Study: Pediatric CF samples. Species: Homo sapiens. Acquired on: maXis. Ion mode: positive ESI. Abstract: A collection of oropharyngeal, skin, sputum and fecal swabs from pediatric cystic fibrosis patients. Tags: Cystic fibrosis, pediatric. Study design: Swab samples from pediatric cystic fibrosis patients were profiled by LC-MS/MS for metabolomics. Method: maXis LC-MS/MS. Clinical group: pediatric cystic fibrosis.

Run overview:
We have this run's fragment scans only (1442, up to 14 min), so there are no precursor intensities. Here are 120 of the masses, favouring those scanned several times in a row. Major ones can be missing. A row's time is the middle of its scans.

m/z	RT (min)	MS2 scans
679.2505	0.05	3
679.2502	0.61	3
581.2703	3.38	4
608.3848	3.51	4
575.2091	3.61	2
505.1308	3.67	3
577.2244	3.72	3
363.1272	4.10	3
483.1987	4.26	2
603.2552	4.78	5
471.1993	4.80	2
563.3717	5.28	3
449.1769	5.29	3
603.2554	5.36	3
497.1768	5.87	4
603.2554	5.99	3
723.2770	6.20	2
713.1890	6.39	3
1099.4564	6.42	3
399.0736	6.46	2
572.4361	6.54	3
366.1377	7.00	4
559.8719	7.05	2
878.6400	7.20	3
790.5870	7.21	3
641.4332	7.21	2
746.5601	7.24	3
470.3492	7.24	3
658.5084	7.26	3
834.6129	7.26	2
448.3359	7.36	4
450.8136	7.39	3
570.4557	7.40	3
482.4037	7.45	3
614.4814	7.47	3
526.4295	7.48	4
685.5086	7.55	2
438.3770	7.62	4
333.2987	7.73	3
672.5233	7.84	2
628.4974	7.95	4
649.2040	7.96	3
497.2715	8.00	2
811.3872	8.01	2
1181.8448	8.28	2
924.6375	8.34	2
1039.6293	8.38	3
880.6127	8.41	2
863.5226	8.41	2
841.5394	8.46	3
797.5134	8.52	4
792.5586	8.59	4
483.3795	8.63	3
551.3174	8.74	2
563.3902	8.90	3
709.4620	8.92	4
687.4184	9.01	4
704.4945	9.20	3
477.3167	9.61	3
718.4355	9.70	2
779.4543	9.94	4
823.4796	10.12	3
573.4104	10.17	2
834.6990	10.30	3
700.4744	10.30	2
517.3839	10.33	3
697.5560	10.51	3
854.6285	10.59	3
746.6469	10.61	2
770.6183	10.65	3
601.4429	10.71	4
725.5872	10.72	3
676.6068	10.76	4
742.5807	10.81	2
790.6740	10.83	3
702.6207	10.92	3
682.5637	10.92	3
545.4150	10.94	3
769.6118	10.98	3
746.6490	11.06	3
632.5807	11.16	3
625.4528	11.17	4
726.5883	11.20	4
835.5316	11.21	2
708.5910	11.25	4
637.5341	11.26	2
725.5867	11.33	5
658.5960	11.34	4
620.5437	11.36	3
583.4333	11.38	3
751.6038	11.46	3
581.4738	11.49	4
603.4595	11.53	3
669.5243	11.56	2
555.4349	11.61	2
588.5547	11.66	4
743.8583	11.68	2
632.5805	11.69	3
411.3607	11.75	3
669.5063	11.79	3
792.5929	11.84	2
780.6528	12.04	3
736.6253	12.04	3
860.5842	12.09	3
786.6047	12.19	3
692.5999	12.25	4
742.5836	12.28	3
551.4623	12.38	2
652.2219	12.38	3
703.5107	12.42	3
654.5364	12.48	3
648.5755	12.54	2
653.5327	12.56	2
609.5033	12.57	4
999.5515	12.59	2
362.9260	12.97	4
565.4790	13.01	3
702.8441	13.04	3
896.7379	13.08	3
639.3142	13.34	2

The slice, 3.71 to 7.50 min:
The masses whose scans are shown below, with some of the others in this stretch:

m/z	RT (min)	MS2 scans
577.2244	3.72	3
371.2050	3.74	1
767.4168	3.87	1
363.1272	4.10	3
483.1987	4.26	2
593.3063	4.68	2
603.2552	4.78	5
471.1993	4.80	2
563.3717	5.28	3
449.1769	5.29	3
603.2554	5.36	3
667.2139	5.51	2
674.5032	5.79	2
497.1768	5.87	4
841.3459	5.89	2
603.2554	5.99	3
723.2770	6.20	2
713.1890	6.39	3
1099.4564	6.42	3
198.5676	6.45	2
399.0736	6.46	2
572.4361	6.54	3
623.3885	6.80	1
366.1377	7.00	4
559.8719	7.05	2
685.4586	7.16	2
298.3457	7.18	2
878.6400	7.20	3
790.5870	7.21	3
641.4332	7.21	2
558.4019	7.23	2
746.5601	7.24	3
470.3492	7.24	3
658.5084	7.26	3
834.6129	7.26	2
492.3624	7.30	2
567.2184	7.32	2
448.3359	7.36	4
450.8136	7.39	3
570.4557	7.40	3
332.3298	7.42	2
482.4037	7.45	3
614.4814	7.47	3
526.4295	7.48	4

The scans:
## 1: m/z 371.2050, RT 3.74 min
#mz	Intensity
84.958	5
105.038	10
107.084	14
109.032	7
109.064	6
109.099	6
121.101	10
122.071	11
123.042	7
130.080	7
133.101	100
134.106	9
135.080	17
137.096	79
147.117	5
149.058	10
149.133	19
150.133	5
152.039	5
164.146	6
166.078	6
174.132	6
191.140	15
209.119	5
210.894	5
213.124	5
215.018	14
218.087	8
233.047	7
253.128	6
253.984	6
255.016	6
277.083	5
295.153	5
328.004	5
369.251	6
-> Ion formula C19H31O7+; adduct and structure open. Confidence 0.97.
Peak formulas, by exact mass: 295.153 C16H23O5+ loss of C3H8O2 | 253.128 C10H21O7+ | 215.018 C8H7O7+ | 147.117 C11H15+ | 137.096 C9H13O+ | 135.080 C9H11O+ | 133.101 C10H13+ | 121.101 C9H13+ | 109.064 C7H9O+ | 107.084 C8H11+

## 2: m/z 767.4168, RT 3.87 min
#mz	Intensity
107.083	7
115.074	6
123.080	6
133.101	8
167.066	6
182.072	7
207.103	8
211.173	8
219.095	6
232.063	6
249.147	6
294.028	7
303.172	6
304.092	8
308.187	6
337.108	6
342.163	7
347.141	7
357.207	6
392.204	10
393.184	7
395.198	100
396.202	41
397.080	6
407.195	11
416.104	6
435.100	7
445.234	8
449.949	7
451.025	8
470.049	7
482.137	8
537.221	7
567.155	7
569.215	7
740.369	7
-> Tentatively Megastigm-5-en-4-one 9-glucoside, CC1=C(CCC(C)OC2OC(CO)C(O)C(O)C2O)C(C)(C)CCC1=O or a related isomer (C19H32O7, [2M+Na]+). Confidence 0.52. Class: Fatty Acyls. Another ion of the same compound would help confirm this.
Peak formulas, by exact mass: 393.184 C28H25O2+ | 357.207 C22H29O4+ | 337.108 C11H22NaO10+ | 133.101 C10H13+ | 123.080 C8H11O+ | 115.074 C6H11O2+

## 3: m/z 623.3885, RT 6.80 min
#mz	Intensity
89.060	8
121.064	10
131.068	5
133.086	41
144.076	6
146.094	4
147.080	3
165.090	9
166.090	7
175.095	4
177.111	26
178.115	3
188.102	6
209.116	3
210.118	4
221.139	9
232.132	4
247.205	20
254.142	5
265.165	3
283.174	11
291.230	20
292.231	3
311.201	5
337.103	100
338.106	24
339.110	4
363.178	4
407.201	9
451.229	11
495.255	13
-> Fragments with one fitting formula: 144.076 C5H10N3O2+, 133.086 C6H13O3+.

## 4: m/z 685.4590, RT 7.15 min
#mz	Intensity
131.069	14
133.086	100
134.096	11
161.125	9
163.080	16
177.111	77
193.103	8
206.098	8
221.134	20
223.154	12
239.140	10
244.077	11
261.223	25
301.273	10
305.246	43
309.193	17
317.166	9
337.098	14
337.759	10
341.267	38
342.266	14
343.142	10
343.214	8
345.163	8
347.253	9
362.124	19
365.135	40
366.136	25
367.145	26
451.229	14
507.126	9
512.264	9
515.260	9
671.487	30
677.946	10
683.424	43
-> Fragments with one fitting formula: 134.096 C9H12N+, 133.086 C6H13O3+.

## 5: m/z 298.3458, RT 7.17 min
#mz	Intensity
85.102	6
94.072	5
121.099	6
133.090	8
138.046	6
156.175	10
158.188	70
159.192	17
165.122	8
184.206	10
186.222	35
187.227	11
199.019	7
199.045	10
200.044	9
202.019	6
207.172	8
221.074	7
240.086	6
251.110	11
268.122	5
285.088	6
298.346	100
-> Ion formula C20H44N+; adduct and structure open. A better scan would help confirm this.

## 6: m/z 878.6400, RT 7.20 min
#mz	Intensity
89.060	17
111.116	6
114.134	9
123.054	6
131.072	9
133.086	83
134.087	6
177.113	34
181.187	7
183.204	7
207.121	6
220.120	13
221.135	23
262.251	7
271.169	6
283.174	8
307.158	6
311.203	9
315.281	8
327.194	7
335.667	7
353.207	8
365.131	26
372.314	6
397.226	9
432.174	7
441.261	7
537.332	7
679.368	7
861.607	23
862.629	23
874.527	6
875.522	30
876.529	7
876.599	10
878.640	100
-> Tentative composition C43H92NO16+. A better scan would help confirm this.

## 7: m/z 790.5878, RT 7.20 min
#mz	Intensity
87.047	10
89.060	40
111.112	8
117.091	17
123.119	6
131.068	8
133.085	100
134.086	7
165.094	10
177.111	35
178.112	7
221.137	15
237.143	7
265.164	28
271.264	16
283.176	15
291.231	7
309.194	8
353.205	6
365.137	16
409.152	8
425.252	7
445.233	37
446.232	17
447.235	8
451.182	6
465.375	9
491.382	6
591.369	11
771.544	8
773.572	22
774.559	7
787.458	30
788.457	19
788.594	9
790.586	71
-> Tentative composition C39H84NO14+. A better scan would help confirm this. Confidence 0.72.
Structure candidates for C39H80O14 [M+NH4]+, most likely first: CCCCCCCCCCCCCOCCOCCOCCOCCOCCOCCOCCOCCOCCOCCOCCOCCOCCO, p=0.11 | something else, p=0.89
Peak formulas, by exact mass: 790.586 C39H84NO14+ (precursor) | 465.375 C25H53O7+ | 425.252 C23H37O7+ | 409.152 C13H29O14+ | 291.231 C19H31O2+ | 283.176 C12H27O7+ | 271.264 C17H35O2+ | 265.164 C12H25O6+ | 221.137 C10H21O5+ | 177.111 C8H17O4+ | 133.085 C6H13O3+ | 117.091 C6H13O2+ | 89.060 C4H9O2+

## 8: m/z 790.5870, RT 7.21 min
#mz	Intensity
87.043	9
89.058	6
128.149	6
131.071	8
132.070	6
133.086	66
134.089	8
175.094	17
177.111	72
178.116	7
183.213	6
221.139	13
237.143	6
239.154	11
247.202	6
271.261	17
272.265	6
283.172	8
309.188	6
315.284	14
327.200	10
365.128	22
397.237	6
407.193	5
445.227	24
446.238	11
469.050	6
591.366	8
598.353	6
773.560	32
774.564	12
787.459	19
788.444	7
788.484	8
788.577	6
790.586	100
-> Tentative composition C39H84NO14+. Confidence 0.67.
Structure candidates for C39H80O14 [M+NH4]+, most likely first: CCCCCCCCCCCCCOCCOCCOCCOCCOCCOCCOCCOCCOCCOCCOCCOCCOCCO, p=0.20 | CC(C)CCCCCCCCCCOCCOCCOCCOCCOCCOCCOCCOCCOCCOCCOCCOCCOCCO, p=0.04 | something else, p=0.76
Peak formulas, by exact mass: 790.586 C39H84NO14+ (precursor) | 773.560 C39H81O14+ loss of NH3 | 397.237 C25H33O4+ | 365.128 C11H25O13+ | 327.200 C14H31O8+ | 271.261 C17H35O2+ | 221.139 C10H21O5+ | 177.111 C8H17O4+ | 133.086 C6H13O3+ | 131.071 C6H11O3+ | 87.043 C4H7O2+

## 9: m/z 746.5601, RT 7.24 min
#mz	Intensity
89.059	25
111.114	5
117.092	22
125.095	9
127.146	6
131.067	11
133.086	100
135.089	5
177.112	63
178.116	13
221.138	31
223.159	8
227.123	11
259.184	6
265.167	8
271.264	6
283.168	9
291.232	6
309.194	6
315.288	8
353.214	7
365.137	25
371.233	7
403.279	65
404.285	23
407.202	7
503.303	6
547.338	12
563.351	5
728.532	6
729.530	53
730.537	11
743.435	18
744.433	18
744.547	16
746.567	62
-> Fragments with one fitting formula: 133.086 C6H13O3+, 89.059 C4H9O2+.

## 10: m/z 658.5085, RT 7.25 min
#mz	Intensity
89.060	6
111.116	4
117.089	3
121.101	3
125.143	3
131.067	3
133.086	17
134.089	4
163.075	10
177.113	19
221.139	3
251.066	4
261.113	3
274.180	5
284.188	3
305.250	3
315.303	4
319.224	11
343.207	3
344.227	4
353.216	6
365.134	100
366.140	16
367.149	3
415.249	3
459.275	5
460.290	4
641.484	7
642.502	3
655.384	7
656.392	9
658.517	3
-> Ion formula C33H72NO11+; adduct and structure open. A better scan would help confirm this. Some main peaks are unassigned, so the spectrum may be mixed.

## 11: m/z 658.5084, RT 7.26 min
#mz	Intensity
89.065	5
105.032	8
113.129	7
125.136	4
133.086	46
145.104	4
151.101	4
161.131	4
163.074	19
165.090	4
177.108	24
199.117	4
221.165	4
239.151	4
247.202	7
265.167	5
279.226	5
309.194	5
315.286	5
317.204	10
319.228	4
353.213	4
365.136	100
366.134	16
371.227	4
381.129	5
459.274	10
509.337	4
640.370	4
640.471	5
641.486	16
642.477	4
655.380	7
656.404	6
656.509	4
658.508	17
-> Ion formula C33H72NO11+; adduct and structure open. A better scan would help confirm this. Some main peaks are unassigned, so the spectrum may be mixed.

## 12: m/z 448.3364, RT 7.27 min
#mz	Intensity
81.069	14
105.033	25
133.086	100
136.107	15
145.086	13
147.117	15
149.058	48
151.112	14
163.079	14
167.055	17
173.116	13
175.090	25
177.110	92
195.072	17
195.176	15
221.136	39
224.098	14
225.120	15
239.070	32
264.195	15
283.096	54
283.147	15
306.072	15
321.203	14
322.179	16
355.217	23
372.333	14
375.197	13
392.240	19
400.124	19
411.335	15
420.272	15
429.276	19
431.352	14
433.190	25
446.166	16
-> Fragments with one fitting formula: 151.112 C10H15O+, 147.117 C11H15+, 145.086 C7H13O3+, 133.086 C6H13O3+.

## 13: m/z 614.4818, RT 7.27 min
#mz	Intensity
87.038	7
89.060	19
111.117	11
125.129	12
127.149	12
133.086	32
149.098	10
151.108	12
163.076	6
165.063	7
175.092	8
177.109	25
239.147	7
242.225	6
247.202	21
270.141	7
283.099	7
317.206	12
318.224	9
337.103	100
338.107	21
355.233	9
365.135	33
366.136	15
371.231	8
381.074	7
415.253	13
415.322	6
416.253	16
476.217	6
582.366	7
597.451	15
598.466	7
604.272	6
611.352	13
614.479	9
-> Tentative composition C31H68NO10+. A better scan would help confirm this.

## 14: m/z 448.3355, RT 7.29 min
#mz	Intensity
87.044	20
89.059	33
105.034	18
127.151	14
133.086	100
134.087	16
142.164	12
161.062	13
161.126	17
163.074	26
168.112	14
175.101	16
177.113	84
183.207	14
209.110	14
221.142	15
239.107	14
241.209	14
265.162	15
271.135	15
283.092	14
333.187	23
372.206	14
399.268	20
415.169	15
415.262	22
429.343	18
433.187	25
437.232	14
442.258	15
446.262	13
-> Fragments with one fitting formula: 168.112 C8H14N3O+, 133.086 C6H13O3+, 89.059 C4H9O2+, 87.044 C4H7O2+.

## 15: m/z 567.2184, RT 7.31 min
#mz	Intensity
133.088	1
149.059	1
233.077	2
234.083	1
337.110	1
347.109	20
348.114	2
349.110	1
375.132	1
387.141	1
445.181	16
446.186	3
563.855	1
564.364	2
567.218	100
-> Ion C29H36NaO10+, likely [M+Na]+ of C29H36O10; structure open. Confidence 0.83.
Peak formulas, by exact mass: 567.218 C29H36NaO10+ (precursor) | 445.181 C22H30NaO8+ | 347.109 C16H20NaO7+ | 233.077 C11H14NaO4+ | 149.059 C9H9O2+

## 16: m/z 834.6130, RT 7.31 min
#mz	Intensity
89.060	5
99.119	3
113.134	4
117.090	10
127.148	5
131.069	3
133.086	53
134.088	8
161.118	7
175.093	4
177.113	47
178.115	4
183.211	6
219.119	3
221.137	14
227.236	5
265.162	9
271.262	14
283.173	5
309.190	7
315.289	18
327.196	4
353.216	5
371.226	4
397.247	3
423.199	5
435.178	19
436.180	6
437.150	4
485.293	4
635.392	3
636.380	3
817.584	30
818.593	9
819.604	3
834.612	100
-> Tentative composition C41H88NO15+. Confidence 0.56.
Structure candidates for C41H84O15 [M+NH4]+, most likely first: CCCCCCCCCCCCCOCCOCCOCCOCCOCCOCCOCCOCCOCCOCCOCCOCCOCCOCCO, p=0.33 | CC(C)CCCCCCCCCCOCCOCCOCCOCCOCCOCCOCCOCCOCCOCCOCCOCCOCCOCCO, p=0.08 | something else, p=0.59
Peak formulas, by exact mass: 834.612 C41H88NO15+ (precursor) | 817.584 C41H85O15+ loss of NH3 | 636.380 C27H58NO15+ | 437.150 C14H29O15+ | 423.199 C22H31O8+ | 371.226 C16H35O9+ | 353.216 C16H33O8+ | 327.196 C21H27O3+ | 315.289 C19H39O3+ | 309.190 C14H29O7+ | 283.173 C12H27O7+ | 271.262 C17H35O2+ | 227.236 C15H31O+ | 221.137 C10H21O5+ | 183.211 C13H27+ | 133.086 C6H13O3+ | 127.148 C9H19+ | 117.090 C6H13O2+ | 89.060 C4H9O2+

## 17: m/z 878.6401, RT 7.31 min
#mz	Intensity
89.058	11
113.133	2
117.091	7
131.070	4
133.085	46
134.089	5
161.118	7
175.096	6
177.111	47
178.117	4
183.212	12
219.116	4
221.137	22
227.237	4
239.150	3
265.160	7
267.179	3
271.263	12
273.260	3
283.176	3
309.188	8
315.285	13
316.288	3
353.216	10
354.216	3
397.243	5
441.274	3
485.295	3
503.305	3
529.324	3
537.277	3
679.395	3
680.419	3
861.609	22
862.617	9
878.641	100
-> Ion C43H92NO16+, likely [M+NH4]+ of C43H88O16; structure open. Confidence 0.70.
Structure candidates for C43H88O16 [M+NH4]+, most likely first: CCCCCCCCCCCCCOCCOCCOCCOCCOCCOCCOCCOCCOCCOCCOCCOCCOCCOCCOCCO, p=0.42 | CC(C)CCCCCCCCCCOCCOCCOCCOCCOCCOCCOCCOCCOCCOCCOCCOCCOCCOCCOCCO, p=0.07 | something else, p=0.51
Peak formulas, by exact mass: 878.641 C43H92NO16+ (precursor) | 861.609 C43H89O16+ loss of NH3 | 503.305 C22H47O12+ | 397.243 C18H37O9+ | 353.216 C16H33O8+ | 283.176 C12H27O7+ | 271.263 C17H35O2+ | 267.179 C12H27O6+ | 227.237 C15H31O+ | 221.137 C10H21O5+ | 219.116 C17H15+ | 177.111 C8H17O4+ | 175.096 C8H15O4+ | 133.085 C6H13O3+ | 131.070 C6H11O3+ | 117.091 C6H13O2+

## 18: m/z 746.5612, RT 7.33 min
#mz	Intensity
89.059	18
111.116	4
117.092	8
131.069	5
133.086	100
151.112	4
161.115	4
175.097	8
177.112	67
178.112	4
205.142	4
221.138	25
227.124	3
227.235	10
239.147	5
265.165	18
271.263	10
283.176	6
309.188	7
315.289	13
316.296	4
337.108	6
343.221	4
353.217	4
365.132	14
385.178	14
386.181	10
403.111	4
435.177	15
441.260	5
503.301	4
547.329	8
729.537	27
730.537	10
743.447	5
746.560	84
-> Tentative composition C37H80NO13+. Confidence 0.53.
Structure candidates for C37H76O13 [M+NH4]+, most likely first: CCCCCCCCCCCCCOCCOCCOCCOCCOCCOCCOCCOCCOCCOCCOCCOCCO, p=0.28 | CC(C)CCCCCCCCCCOCCOCCOCCOCCOCCOCCOCCOCCOCCOCCOCCOCCO, p=0.04 | CCCCCCC(CCCCC)COCCOCCOCCOCCOCCOCCOCCOCCOCCOCCOCCOCCO, p=0.03 | something else, p=0.65
Peak formulas, by exact mass: 746.560 C37H80NO13+ (precursor) | 729.537 C37H77O13+ loss of NH3 | 547.329 C24H51O13+ | 353.217 C16H33O8+ | 315.289 C19H39O3+ | 271.263 C17H35O2+ | 265.165 C12H25O6+ | 239.147 C10H23O6+ | 221.138 C10H21O5+ | 177.112 C8H17O4+ | 175.097 C8H15O4+ | 133.086 C6H13O3+ | 89.059 C4H9O2+

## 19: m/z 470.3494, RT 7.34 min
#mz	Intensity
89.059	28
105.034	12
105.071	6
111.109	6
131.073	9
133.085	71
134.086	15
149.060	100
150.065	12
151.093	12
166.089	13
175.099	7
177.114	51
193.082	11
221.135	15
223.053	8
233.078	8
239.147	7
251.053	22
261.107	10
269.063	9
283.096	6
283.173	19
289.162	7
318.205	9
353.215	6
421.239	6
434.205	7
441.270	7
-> Fragments with one fitting formula: 133.085 C6H13O3+, 89.059 C4H9O2+.

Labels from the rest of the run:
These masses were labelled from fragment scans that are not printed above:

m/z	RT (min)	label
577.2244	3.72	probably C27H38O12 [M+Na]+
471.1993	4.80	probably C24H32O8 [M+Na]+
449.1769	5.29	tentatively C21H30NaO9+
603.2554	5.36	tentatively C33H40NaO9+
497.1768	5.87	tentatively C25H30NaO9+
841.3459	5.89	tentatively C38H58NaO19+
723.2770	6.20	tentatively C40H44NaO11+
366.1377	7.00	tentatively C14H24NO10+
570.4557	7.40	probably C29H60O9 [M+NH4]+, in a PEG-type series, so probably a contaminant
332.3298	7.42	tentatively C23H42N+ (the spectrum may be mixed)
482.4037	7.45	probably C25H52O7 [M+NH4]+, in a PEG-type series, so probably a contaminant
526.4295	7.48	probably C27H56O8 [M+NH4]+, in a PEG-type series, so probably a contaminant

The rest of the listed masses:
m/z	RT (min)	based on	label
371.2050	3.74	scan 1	C19H31O7+
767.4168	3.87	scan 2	tentatively Megastigm-5-en-4-one 9-glucoside or an isomer, C19H32O7 [2M+Na]+
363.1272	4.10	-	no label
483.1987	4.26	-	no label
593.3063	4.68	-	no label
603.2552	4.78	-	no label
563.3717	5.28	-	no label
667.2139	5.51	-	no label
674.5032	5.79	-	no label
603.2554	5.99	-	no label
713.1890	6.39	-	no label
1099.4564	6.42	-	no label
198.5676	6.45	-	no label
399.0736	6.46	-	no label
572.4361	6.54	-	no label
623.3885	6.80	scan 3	no label
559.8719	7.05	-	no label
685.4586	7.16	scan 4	no label
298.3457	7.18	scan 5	probably C20H44N+
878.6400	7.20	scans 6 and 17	probably C43H88O16 [M+NH4]+
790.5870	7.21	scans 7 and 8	tentatively C39H84NO14+
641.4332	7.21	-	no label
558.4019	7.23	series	likely a PEG-type polymer or detergent, one of a series 44.026 Da apart in neutral mass
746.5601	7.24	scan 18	tentatively C37H80NO13+
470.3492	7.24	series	likely a PEG-type polymer or detergent, one of a series 44.026 Da apart in neutral mass
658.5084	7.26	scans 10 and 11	probably C33H72NO11+ (the spectrum may be mixed), in a PEG-type series, so probably a contaminant
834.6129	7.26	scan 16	tentatively C41H88NO15+
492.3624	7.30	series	likely a PEG-type polymer or detergent, one of a series 44.026 Da apart in neutral mass
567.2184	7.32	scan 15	probably C29H36O10 [M+Na]+
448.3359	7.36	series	likely a PEG-type polymer or detergent, one of a series 44.026 Da apart in neutral mass
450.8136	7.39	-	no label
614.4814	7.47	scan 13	tentatively C31H68NO10+, in a PEG-type series, so probably a contaminant